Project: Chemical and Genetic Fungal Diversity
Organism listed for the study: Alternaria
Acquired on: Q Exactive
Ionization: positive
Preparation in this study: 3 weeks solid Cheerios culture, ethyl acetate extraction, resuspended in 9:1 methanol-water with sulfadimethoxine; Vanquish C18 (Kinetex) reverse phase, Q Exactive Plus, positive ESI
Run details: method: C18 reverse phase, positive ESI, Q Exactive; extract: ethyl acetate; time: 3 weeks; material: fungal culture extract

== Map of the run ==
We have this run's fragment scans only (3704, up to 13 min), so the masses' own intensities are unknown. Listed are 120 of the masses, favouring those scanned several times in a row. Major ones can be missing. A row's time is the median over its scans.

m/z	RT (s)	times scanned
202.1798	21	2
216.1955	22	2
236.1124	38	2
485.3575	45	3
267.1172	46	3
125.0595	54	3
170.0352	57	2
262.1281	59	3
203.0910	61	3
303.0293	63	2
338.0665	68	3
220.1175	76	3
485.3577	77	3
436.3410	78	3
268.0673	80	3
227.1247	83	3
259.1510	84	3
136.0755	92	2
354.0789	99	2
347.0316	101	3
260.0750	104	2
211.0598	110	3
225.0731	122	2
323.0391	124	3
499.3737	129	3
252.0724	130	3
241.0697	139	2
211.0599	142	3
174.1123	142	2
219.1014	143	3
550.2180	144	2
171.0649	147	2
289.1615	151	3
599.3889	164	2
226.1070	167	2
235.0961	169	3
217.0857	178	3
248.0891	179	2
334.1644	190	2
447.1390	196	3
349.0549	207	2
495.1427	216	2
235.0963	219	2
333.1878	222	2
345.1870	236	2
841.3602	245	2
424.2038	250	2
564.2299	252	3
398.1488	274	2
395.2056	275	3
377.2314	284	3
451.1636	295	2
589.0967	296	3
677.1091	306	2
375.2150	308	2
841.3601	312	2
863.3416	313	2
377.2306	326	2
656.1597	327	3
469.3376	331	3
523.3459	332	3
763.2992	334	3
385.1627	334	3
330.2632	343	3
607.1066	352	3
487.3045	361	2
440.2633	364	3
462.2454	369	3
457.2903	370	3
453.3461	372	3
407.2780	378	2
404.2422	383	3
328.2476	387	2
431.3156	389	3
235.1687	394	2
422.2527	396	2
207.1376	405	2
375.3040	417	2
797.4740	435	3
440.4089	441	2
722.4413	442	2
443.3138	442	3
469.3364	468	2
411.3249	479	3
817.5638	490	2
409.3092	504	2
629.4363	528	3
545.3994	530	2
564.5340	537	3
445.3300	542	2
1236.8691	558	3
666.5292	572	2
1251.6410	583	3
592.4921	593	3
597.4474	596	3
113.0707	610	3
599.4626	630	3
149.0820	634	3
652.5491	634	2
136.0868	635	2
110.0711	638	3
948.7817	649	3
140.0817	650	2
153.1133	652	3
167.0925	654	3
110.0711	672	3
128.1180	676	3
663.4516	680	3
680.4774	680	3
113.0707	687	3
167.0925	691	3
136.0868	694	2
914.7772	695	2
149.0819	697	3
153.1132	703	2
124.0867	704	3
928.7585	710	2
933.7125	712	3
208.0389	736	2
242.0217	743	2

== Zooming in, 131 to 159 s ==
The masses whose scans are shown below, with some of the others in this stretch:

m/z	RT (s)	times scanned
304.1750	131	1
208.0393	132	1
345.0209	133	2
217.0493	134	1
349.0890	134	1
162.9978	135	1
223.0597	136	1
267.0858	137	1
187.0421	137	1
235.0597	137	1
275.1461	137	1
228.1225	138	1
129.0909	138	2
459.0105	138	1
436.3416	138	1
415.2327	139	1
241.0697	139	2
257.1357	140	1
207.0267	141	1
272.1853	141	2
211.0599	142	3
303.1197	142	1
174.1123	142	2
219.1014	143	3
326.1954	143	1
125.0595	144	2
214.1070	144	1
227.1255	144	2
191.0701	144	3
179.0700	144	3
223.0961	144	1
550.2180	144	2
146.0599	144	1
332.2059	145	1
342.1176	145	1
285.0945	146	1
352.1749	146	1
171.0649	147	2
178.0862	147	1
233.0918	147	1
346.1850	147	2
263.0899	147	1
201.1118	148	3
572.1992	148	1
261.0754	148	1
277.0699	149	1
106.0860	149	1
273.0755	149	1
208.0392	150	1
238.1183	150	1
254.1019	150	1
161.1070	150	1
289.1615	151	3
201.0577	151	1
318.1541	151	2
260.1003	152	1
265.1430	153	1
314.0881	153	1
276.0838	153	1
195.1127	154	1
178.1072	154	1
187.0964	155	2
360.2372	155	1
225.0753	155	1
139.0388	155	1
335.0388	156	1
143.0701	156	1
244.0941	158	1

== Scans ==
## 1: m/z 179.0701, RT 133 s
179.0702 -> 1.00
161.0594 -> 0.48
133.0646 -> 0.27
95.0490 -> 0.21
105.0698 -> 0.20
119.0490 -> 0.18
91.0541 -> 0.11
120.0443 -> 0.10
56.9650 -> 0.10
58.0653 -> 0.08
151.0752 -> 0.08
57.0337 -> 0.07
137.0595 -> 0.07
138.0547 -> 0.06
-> Likely formula C10H10O3 ([M+H]+, ion C10H11O3+).
Fragment ions: m/z 57.0337 C3H5O+ (C7H6O2 lost); m/z 91.0541 C7H7+ (C3H4O3 lost); m/z 95.0490 C6H7O+ (C4H4O2 lost); m/z 105.0698 C8H9+ (C2H2O3 lost); m/z 119.0490 C8H7O+ (C2H4O2 lost); m/z 133.0646 C9H9O+ (CH2O2 lost); m/z 137.0595 C8H9O2+ (C2H2O lost); m/z 151.0752 C9H11O2+ (CO lost); m/z 161.0594 C10H9O2+ (H2O lost); m/z 179.0702 C10H11O3+ precursor

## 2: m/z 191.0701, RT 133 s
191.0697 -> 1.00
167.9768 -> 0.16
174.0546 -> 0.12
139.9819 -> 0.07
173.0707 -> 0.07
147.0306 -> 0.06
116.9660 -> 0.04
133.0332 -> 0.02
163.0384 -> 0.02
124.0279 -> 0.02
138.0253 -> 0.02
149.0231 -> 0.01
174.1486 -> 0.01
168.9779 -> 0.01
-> Likely calcium adduct ion: CaC5H15N2O3+.

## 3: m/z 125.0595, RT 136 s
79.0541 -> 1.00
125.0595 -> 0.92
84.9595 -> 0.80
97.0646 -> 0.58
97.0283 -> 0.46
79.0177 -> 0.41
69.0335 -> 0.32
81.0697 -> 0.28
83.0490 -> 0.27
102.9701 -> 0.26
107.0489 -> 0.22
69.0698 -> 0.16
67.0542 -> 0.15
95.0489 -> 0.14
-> Likely formula C7H8O2 ([M+H]+, ion C7H9O2+).
Fragment ions: m/z 67.0542 C5H7+ (C2H2O2 lost); m/z 69.0335 C4H5O+ (C3H4O lost); m/z 69.0698 C5H9+ (C2O2 lost); m/z 79.0177 C5H3O+ (C2H6O lost); m/z 79.0541 C6H7+ (CH2O2 lost); m/z 81.0697 C6H9+ (CO2 lost); m/z 83.0490 C5H7O+ (C2H2O lost); m/z 95.0489 C6H7O+ (CH2O lost); m/z 97.0283 C5H5O2+ (C2H4 lost); m/z 97.0646 C6H9O+ (CO lost); m/z 107.0489 C7H7O+ (H2O lost); m/z 125.0595 C7H9O2+ precursor
Chance of each structure for C7H8O2 [M+H]+: Methylhydroquinone, Cc1cc(O)ccc1O, p=5%; Gastrodigenin, OCc1ccc(O)cc1, p=4%; 3-hydroxybenzyl alcohol, OCc1cccc(O)c1, p=4%; none of these, p=87%

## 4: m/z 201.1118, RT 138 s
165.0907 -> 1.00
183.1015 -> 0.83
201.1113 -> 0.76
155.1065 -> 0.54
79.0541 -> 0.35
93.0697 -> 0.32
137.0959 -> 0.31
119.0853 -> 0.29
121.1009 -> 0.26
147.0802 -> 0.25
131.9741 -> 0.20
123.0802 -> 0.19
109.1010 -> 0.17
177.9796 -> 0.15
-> The ion is C10H17O4+.
Fragment ions: m/z 79.0541 C6H7+ (C4H10O4 lost); m/z 93.0697 C7H9+ (C3H8O4 lost); m/z 109.1010 C8H13+ (C2H4O4 lost); m/z 119.0853 C9H11+; m/z 121.1009 C9H13+ (CH4O4 lost); m/z 123.0802 C8H11O+ (C2H6O3 lost); m/z 137.0959 C9H13O+ (CH2O2 + H2O lost); m/z 147.0802 C10H11O+ (3 H2O lost); m/z 155.1065 C9H15O2+ (CH2O2 lost); m/z 165.0907 C10H13O2+ (2 H2O lost); m/z 183.1015 C10H15O3+ (H2O lost); m/z 201.1113 C10H17O4+ precursor

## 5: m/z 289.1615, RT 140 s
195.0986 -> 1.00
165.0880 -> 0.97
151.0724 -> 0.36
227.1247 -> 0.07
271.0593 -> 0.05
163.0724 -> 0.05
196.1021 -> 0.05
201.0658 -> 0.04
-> Likely formula C10H20N6O4 ([M+H]+, ion C10H21N6O4+). Class: Organooxygen compounds.
Fragment ions: m/z 195.0986 C7H11N6O+; m/z 227.1247 C8H15N6O2+ (C2H6O2 lost)
Chance of each structure for C10H20N6O4 [M+H]+: COCN(CO)c1nc(N)nc(N(COC)COC)n1, p=50%; COCNc1nc(NCOC)nc(N(CO)COC)n1, p=13%; none of these, p=37%

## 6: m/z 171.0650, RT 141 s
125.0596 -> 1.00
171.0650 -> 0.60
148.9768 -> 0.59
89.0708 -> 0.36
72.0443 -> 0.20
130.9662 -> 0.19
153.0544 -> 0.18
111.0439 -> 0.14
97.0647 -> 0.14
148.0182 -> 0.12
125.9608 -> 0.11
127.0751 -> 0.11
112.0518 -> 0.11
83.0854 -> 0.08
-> Likely formula C8H10O4 ([M+H]+, ion C8H11O4+).
Fragment ions: m/z 83.0854 C6H11+ (C2O4 lost); m/z 97.0647 C6H9O+ (C2H2O3 lost); m/z 111.0439 C6H7O2+ (C2H4O2 lost); m/z 125.0596 C7H9O2+ (CH2O2 lost); m/z 127.0751 C7H11O2+ (CO2 lost); m/z 153.0544 C8H9O3+ (H2O lost); m/z 171.0650 C8H11O4+ precursor
Chance of each structure for C8H10O4 [M+H]+: Penicillic acid, C=C(C)C(=O)C(=CC(=O)O)OC, p=15%; 5-hydroxy-4-methoxy-5-prop-1-en-2-ylfuran-2-one, C=C(C)C1(O)OC(=O)C=C1OC, p=6%; none of these, p=79%

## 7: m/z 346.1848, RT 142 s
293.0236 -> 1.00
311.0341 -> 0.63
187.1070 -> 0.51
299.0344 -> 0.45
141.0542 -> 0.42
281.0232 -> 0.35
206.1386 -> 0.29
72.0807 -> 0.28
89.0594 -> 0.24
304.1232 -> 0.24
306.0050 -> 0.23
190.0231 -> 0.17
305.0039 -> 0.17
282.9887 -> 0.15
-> The ion is C16H28NO7+. This scan alone may not settle the call. Much of the strong signal is not assigned to this ion.

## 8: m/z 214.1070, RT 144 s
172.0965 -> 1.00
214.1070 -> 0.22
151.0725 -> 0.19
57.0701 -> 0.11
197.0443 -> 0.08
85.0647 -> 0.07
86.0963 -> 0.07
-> The ion is C10H16NO4+.
Fragment ions: m/z 57.0701 C4H9+ (C6H7NO4 lost); m/z 85.0647 C5H9O+ (C5H7NO3 lost); m/z 86.0963 C5H12N+ (C5H4O4 lost); m/z 172.0965 C8H14NO3+ (C2H2O lost); m/z 214.1070 C10H16NO4+ precursor

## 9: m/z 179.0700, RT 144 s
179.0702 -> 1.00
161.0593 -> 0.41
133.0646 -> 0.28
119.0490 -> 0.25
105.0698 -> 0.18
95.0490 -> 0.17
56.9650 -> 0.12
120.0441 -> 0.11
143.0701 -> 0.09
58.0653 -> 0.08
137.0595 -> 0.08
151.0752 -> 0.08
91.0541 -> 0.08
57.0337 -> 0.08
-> Likely formula C10H10O3 ([M+H]+, ion C10H11O3+).
Fragment ions: m/z 57.0337 C3H5O+ (C7H6O2 lost); m/z 91.0541 C7H7+ (C3H4O3 lost); m/z 95.0490 C6H7O+ (C4H4O2 lost); m/z 105.0698 C8H9+ (C2H2O3 lost); m/z 119.0490 C8H7O+ (C2H4O2 lost); m/z 133.0646 C9H9O+ (CH2O2 lost); m/z 137.0595 C8H9O2+ (C2H2O lost); m/z 151.0752 C9H11O2+ (CO lost); m/z 161.0593 C10H9O2+ (H2O lost); m/z 179.0702 C10H11O3+ precursor

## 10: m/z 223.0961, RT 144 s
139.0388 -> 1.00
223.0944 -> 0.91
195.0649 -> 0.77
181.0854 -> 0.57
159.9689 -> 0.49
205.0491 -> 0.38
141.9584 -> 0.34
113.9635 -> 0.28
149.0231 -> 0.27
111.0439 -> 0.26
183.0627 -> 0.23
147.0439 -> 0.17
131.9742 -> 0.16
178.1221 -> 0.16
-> Mass differences fit C2H4 to 195.0649, C2H2O to 181.0854. Fragments with one fitting formula: 139.0388 C7H7O3+, 111.0439 C6H7O2+.

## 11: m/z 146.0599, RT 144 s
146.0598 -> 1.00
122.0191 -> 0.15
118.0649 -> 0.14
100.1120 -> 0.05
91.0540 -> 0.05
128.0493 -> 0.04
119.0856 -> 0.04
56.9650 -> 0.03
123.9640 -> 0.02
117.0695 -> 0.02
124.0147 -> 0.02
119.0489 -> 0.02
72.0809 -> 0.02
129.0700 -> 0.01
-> Tentative composition C9H8NO+.

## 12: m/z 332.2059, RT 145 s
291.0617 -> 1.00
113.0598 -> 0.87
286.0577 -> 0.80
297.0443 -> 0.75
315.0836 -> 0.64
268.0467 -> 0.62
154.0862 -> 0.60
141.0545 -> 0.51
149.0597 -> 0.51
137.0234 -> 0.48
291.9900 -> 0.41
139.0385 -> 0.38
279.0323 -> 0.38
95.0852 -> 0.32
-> Tentative composition C16H30NO6+. This scan alone may not settle the call.

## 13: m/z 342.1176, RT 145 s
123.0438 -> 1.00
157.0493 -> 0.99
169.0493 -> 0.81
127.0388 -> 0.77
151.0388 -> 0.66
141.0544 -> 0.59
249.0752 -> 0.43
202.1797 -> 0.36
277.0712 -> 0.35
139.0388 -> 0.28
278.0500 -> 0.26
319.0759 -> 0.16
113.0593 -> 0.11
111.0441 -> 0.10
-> Likely formula C15H16O8 ([M+NH4]+, ion C15H20NO8+).
Fragment ions: m/z 111.0441 C6H7O2+; m/z 113.0593 C6H9O2+; m/z 123.0438 C7H7O2+; m/z 127.0388 C6H7O3+; m/z 139.0388 C7H7O3+; m/z 141.0544 C7H9O3+; m/z 151.0388 C8H7O3+ (C7H13NO5 lost); m/z 157.0493 C7H9O4+ (C8H11NO4 lost); m/z 169.0493 C8H9O4+ (C7H11NO4 lost); m/z 249.0752 C13H13O5+ (C2H7NO3 lost); m/z 277.0712 C14H13O6+

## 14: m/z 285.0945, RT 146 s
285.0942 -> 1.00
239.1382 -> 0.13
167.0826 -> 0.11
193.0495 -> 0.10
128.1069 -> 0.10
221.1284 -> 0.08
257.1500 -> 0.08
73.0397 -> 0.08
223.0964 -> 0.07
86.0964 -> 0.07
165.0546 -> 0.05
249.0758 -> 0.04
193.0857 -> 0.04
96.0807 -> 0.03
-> Fragments with one fitting formula: 96.0807 C6H10N+, 73.0397 C2H5N2O+.

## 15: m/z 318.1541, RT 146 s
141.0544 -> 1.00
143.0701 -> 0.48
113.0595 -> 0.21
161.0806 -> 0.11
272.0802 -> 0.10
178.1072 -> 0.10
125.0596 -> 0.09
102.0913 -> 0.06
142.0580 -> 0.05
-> Likely formula C14H20O7 ([M+NH4]+, ion C14H24NO7+).
Fragment ions: m/z 113.0595 C6H9O2+; m/z 125.0596 C7H9O2+ (C7H15NO5 lost); m/z 141.0544 C7H9O3+ (C7H15NO4 lost); m/z 143.0701 C7H11O3+ (C7H13NO4 lost); m/z 161.0806 C7H13O4+ (C7H11NO3 lost); m/z 178.1072 C7H16NO4+ (C7H8O3 lost)

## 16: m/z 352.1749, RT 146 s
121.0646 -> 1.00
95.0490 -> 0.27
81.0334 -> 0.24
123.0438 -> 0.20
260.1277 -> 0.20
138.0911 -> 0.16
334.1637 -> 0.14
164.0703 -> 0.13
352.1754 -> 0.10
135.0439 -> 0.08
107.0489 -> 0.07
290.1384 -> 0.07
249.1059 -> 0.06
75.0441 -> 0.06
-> Likely formula C18H25NO6 ([M+H]+, ion C18H26NO6+). Class: Phenols.
Fragment ions: m/z 75.0441 C3H7O2+; m/z 81.0334 C5H5O+; m/z 95.0490 C6H7O+; m/z 107.0489 C7H7O+; m/z 121.0646 C8H9O+; m/z 123.0438 C7H7O2+; m/z 135.0439 C8H7O2+; m/z 138.0911 C8H12NO+; m/z 164.0703 C9H10NO2+ (C9H16O4 lost); m/z 260.1277 C15H18NO3+ (C3H8O3 lost); m/z 290.1384 C16H20NO4+ (C2H6O2 lost); m/z 334.1637 C18H24NO5+ (H2O lost); m/z 352.1754 C18H26NO6+ precursor
Chance of each structure for C18H25NO6 [M+H]+: CC(O)C(O)C(O)C(O)C=CC=CC(=O)NCCc1ccc(O)cc1 (in silico), p=21%; none of these, p=79%

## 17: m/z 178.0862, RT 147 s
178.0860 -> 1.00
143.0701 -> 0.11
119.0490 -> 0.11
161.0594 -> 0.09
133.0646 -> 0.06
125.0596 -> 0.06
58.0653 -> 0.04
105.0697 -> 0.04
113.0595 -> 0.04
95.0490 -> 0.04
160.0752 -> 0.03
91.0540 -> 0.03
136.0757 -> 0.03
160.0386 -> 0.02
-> The ion is C10H12NO2+.
Fragment ions: m/z 58.0653 C3H8N+ (C7H4O2 lost); m/z 91.0540 C7H7+ (C3H5NO2 lost); m/z 95.0490 C6H7O+ (C4H5NO lost); m/z 105.0697 C8H9+ (C2H3NO2 lost); m/z 113.0595 C6H9O2+ (C4H3N lost); m/z 119.0490 C8H7O+ (C2H5NO lost); m/z 125.0596 C7H9O2+ (C3H3N lost); m/z 133.0646 C9H9O+ (CH3NO lost); m/z 136.0757 C8H10NO+ (C2H2O lost); m/z 160.0752 C10H10NO+ (H2O lost); m/z 161.0594 C10H9O2+ (NH3 lost); m/z 178.0860 C10H12NO2+ precursor

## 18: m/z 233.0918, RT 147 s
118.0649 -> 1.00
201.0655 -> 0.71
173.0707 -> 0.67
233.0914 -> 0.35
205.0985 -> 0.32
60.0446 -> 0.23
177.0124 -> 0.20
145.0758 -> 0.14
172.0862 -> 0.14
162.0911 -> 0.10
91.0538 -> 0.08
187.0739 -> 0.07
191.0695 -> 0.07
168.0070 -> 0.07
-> Likely formula C12H12N2O3 ([M+H]+, ion C12H13N2O3+).
Fragment ions: m/z 60.0446 C2H6NO+ (C10H7NO2 lost); m/z 91.0538 C7H7+ (C5H6N2O3 lost); m/z 118.0649 C8H8N+ (C4H5NO3 lost); m/z 145.0758 C9H9N2+ (C3H4O3 lost); m/z 162.0911 C10H12NO+ (C2HNO2 lost); m/z 173.0707 C10H9N2O+ (C2H4O2 lost); m/z 191.0695 C11H11O3+ (CH2N2 lost); m/z 201.0655 C11H9N2O2+ (CH4O lost); m/z 233.0914 C12H13N2O3+ precursor
Chance of each structure for C12H12N2O3 [M+H]+: COC1NC(=O)C(=Cc2ccccc2)NC1=O (in silico), p=19%; COC1=NC(O)C(O)=NC1=Cc1ccccc1 (in silico), p=3%; none of these, p=78%

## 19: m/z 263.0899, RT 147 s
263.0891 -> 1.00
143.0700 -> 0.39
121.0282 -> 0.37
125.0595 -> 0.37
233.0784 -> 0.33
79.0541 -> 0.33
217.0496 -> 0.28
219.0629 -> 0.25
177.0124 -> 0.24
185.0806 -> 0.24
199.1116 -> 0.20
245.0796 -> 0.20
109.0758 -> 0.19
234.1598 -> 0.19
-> Mass differences fit H2O to 245.0796, CH2O to 233.0784. Fragments with one fitting formula: 143.0700 C7H11O3+, 125.0595 C7H9O2+, 109.0758 C6H9N2+, 79.0541 C6H7+.

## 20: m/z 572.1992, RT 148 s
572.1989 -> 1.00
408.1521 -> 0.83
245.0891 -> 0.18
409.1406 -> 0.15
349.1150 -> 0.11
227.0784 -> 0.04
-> Candidate ion formulas, none certain: C29H31N3NaO8+ 0.42; C24H35N3O11P+ 0.16.

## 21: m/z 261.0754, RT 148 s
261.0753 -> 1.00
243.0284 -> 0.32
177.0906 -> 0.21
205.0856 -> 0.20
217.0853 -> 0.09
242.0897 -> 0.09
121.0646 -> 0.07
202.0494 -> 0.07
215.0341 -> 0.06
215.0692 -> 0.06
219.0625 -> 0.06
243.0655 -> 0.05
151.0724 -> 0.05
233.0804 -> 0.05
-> The ion is C14H13O5+.
Fragment ions: m/z 121.0646 C8H9O+ (C6H4O4 lost); m/z 177.0906 C11H13O2+ (C3O3 lost); m/z 205.0856 C12H13O3+ (C2O2 lost); m/z 215.0341 C12H7O4+ (C2H6O lost); m/z 215.0692 C13H11O3+ (CH2O2 lost); m/z 217.0853 C13H13O3+ (CO2 lost); m/z 233.0804 C13H13O4+ (CO lost); m/z 243.0655 C14H11O4+ (H2O lost); m/z 261.0753 C14H13O5+ precursor

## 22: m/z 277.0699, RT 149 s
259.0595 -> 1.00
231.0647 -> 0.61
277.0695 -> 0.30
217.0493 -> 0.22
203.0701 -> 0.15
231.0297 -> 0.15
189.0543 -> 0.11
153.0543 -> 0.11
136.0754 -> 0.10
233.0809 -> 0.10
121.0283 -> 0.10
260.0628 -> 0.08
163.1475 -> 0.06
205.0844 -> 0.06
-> The ion is C14H13O6+.
Fragment ions: m/z 121.0283 C7H5O2+ (C7H8O4 lost); m/z 153.0543 C8H9O3+ (C6H4O3 lost); m/z 189.0543 C11H9O3+ (C3H4O3 lost); m/z 203.0701 C12H11O3+ (C2H2O3 lost); m/z 217.0493 C12H9O4+ (C2H4O2 lost); m/z 231.0647 C13H11O4+ (CH2O2 lost); m/z 233.0809 C13H13O4+ (CO2 lost); m/z 259.0595 C14H11O5+ (H2O lost); m/z 277.0695 C14H13O6+ precursor

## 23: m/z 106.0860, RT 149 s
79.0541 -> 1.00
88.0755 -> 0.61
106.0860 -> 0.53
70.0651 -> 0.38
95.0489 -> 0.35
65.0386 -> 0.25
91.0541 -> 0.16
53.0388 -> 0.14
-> The ion is C4H12NO2+.

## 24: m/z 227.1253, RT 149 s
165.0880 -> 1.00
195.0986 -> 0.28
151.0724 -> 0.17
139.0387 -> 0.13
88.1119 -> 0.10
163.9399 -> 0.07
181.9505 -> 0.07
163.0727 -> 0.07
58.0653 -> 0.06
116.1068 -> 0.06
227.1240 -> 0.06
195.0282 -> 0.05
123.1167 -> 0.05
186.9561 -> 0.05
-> Tentative composition C10H20NaO4+. The call may need more than this one scan.
Fragment ions: m/z 123.1167 C9H15+; m/z 151.0724 C7H12NaO2+ (C3H8O2 lost); m/z 165.0880 C8H14NaO2+ (C2H6O2 lost); m/z 195.0986 C9H16NaO3+ (CH4O lost); m/z 227.1240 C10H20NaO4+ precursor

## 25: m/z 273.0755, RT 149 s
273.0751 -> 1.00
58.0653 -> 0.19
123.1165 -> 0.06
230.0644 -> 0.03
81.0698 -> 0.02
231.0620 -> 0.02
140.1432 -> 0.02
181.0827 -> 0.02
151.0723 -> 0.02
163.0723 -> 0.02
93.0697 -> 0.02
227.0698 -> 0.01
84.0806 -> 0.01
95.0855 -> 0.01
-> Tentative composition C15H13O5+.

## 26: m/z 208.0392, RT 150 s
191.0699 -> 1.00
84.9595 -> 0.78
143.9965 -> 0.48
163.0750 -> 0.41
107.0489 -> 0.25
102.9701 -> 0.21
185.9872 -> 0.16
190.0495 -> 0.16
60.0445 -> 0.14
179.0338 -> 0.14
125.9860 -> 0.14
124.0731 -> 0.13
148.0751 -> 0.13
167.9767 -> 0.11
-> Likely calcium adduct ion: CaC7H10N3O2+. This scan alone may not settle the call.

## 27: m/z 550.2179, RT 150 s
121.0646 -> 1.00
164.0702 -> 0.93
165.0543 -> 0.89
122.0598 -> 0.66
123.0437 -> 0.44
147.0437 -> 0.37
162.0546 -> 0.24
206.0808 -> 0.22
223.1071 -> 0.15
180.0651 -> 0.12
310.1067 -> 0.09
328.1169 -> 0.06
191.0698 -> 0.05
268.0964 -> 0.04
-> Fragments with one fitting formula: 123.0437 C7H7O2+, 122.0598 C7H8NO+, 121.0646 C8H9O+.

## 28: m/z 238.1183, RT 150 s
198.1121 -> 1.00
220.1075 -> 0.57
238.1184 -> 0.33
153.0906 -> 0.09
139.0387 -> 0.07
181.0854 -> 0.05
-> Tentative composition C11H16N3O3+. This scan alone may not settle the call.
Fragment ions: m/z 139.0387 C7H7O3+ (C4H9N3 lost); m/z 153.0906 C9H13O2+ (C2H3N3O lost); m/z 181.0854 C10H13O3+ (CH3N3 lost); m/z 198.1121 C10H16NO3+ (CN2 lost); m/z 220.1075 C11H14N3O2+ (H2O lost); m/z 238.1184 C11H16N3O3+ precursor

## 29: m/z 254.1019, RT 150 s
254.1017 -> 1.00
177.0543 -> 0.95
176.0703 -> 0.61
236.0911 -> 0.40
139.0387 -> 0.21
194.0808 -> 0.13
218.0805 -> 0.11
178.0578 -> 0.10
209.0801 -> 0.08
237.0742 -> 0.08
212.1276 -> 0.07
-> The ion is C12H16NO5+.
Fragment ions: m/z 139.0387 C7H7O3+ (C5H9NO2 lost); m/z 176.0703 C10H10NO2+ (C2H6O3 lost); m/z 177.0543 C10H9O3+ (C2H7NO2 lost); m/z 194.0808 C10H12NO3+ (C2H4O2 lost); m/z 209.0801 C11H13O4+ (CH3NO lost); m/z 218.0805 C12H12NO3+ (2 H2O lost); m/z 236.0911 C12H14NO4+ (H2O lost); m/z 254.1017 C12H16NO5+ precursor

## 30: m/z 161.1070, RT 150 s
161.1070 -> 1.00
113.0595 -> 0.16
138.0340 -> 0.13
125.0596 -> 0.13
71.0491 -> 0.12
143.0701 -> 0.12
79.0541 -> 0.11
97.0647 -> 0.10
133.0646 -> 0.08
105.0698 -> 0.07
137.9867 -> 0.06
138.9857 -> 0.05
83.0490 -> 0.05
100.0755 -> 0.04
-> Tentative composition C10H13N2+. Possibly formed in the source.

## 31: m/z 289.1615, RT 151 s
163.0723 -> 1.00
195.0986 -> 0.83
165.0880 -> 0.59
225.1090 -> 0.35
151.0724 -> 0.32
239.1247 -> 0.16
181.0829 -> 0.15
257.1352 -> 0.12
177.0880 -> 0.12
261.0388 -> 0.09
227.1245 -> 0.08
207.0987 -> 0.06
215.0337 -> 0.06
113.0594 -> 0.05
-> Tentative composition C10H21N6O4+. Class: Organooxygen compounds.
Fragment ions: m/z 113.0594 C6H9O2+ (C4H12N6O2 lost); m/z 177.0880 C7H9N6+; m/z 195.0986 C7H11N6O+; m/z 207.0987 C8H11N6O+; m/z 225.1090 C8H13N6O2+; m/z 227.1245 C8H15N6O2+ (C2H6O2 lost); m/z 239.1247 C9H15N6O2+; m/z 257.1352 C9H17N6O3+ (CH4O lost)

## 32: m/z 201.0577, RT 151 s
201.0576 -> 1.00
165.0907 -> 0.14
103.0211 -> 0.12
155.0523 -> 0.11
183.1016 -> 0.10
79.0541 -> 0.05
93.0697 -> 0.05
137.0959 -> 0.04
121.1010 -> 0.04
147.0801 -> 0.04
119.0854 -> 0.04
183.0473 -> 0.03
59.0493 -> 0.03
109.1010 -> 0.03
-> Mass differences fit H2O to 183.0473, CH2O2 to 155.0523, SO3 to 121.1010. Fragments with one fitting formula: 137.0959 C9H13O+, 121.1010 C9H13+, 119.0854 C9H11+, 109.1010 C8H13+, 93.0697 C7H9+, 79.0541 C6H7+, 59.0493 C3H7O+.

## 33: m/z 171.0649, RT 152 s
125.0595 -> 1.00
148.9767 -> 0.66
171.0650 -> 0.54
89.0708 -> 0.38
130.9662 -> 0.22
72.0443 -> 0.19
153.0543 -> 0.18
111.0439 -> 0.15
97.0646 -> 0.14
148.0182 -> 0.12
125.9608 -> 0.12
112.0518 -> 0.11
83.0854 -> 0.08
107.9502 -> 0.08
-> Likely formula C8H10O4 ([M+H]+, ion C8H11O4+).

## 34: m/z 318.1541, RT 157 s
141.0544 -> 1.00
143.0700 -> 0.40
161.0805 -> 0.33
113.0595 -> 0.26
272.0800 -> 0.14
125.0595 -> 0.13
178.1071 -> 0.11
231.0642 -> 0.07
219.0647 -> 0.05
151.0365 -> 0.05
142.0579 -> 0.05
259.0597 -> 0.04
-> Likely formula C14H20O7 ([M+NH4]+, ion C14H24NO7+).
Fragment ions: m/z 113.0595 C6H9O2+; m/z 125.0595 C7H9O2+ (C7H15NO5 lost); m/z 141.0544 C7H9O3+ (C7H15NO4 lost); m/z 143.0700 C7H11O3+ (C7H13NO4 lost); m/z 161.0805 C7H13O4+ (C7H11NO3 lost); m/z 178.1071 C7H16NO4+ (C7H8O3 lost); m/z 219.0647 C12H11O4+

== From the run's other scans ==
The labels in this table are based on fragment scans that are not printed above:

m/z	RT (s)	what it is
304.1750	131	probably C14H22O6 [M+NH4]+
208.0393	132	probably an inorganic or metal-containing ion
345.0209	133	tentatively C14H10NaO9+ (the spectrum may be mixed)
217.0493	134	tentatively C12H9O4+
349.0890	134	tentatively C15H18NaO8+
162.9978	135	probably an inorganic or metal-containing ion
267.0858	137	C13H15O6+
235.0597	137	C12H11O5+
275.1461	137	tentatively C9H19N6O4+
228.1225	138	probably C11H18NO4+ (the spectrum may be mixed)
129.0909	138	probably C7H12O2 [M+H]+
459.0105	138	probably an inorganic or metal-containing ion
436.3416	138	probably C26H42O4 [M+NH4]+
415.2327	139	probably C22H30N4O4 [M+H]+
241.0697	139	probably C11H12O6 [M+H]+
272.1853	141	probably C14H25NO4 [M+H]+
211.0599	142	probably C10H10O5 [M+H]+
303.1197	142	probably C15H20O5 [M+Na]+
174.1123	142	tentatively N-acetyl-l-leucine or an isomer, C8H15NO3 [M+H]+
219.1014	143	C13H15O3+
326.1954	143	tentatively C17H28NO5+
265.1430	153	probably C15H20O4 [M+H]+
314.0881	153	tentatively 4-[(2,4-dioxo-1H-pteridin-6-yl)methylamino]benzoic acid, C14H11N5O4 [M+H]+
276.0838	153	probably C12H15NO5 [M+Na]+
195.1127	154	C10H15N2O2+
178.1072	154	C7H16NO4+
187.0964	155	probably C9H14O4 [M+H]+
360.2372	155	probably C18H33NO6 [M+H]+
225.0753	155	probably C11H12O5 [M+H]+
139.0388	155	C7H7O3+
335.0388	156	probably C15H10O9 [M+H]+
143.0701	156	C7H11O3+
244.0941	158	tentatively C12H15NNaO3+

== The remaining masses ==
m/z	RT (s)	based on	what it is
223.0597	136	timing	probably [M+H-H2O]+ of the molecule that gives 241.0697 (C11H12O6)
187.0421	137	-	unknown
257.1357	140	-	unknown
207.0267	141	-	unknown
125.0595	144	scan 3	probably C7H8O2 [M+H]+
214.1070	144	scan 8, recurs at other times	C10H16NO4+ (perhaps background, or a peak's tail)
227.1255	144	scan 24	tentatively C10H20NaO4+
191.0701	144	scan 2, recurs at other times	probably a calcium adduct ion (perhaps background, or a peak's tail)
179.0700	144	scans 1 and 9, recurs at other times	probably C10H10O3 [M+H]+ (perhaps background, or a peak's tail)
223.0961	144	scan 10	unknown
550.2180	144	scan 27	unknown
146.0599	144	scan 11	tentatively C9H8NO+
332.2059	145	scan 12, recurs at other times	tentatively C16H30NO6+ (perhaps background, or a peak's tail)
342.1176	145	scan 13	probably C15H16O8 [M+NH4]+
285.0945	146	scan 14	unknown
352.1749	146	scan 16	probably C18H25NO6 [M+H]+
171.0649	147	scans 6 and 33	probably C8H10O4 [M+H]+
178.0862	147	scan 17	C10H12NO2+
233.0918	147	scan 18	probably C12H12N2O3 [M+H]+
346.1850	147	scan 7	probably C16H28NO7+ (the spectrum may be mixed)
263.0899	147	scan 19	unknown
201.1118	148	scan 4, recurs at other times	C10H17O4+ (perhaps background, or a peak's tail)
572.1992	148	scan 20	unknown
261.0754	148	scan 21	C14H13O5+
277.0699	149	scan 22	C14H13O6+
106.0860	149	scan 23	probably C4H12NO2+
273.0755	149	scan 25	tentatively C15H13O5+
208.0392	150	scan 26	probably a calcium adduct ion
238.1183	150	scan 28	tentatively C11H16N3O3+
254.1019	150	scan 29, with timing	probably [M+H]+ of the molecule that gives 276.0838 (C12H15NO5)
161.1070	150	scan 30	tentatively C10H13N2+
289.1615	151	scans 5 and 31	probably C10H20N6O4 [M+H]+
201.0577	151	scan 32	unknown
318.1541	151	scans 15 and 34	probably C14H20O7 [M+NH4]+
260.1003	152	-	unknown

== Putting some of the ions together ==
- At 139 s, 2 masses probably come from one molecule, C11H12O6: 241.0697 [M+H]+ and 223.0597 [M+H-H2O]+.
- At 153 s, 2 masses probably come from one molecule, C12H15NO5: 276.0838 [M+Na]+ and 254.1019 [M+H]+.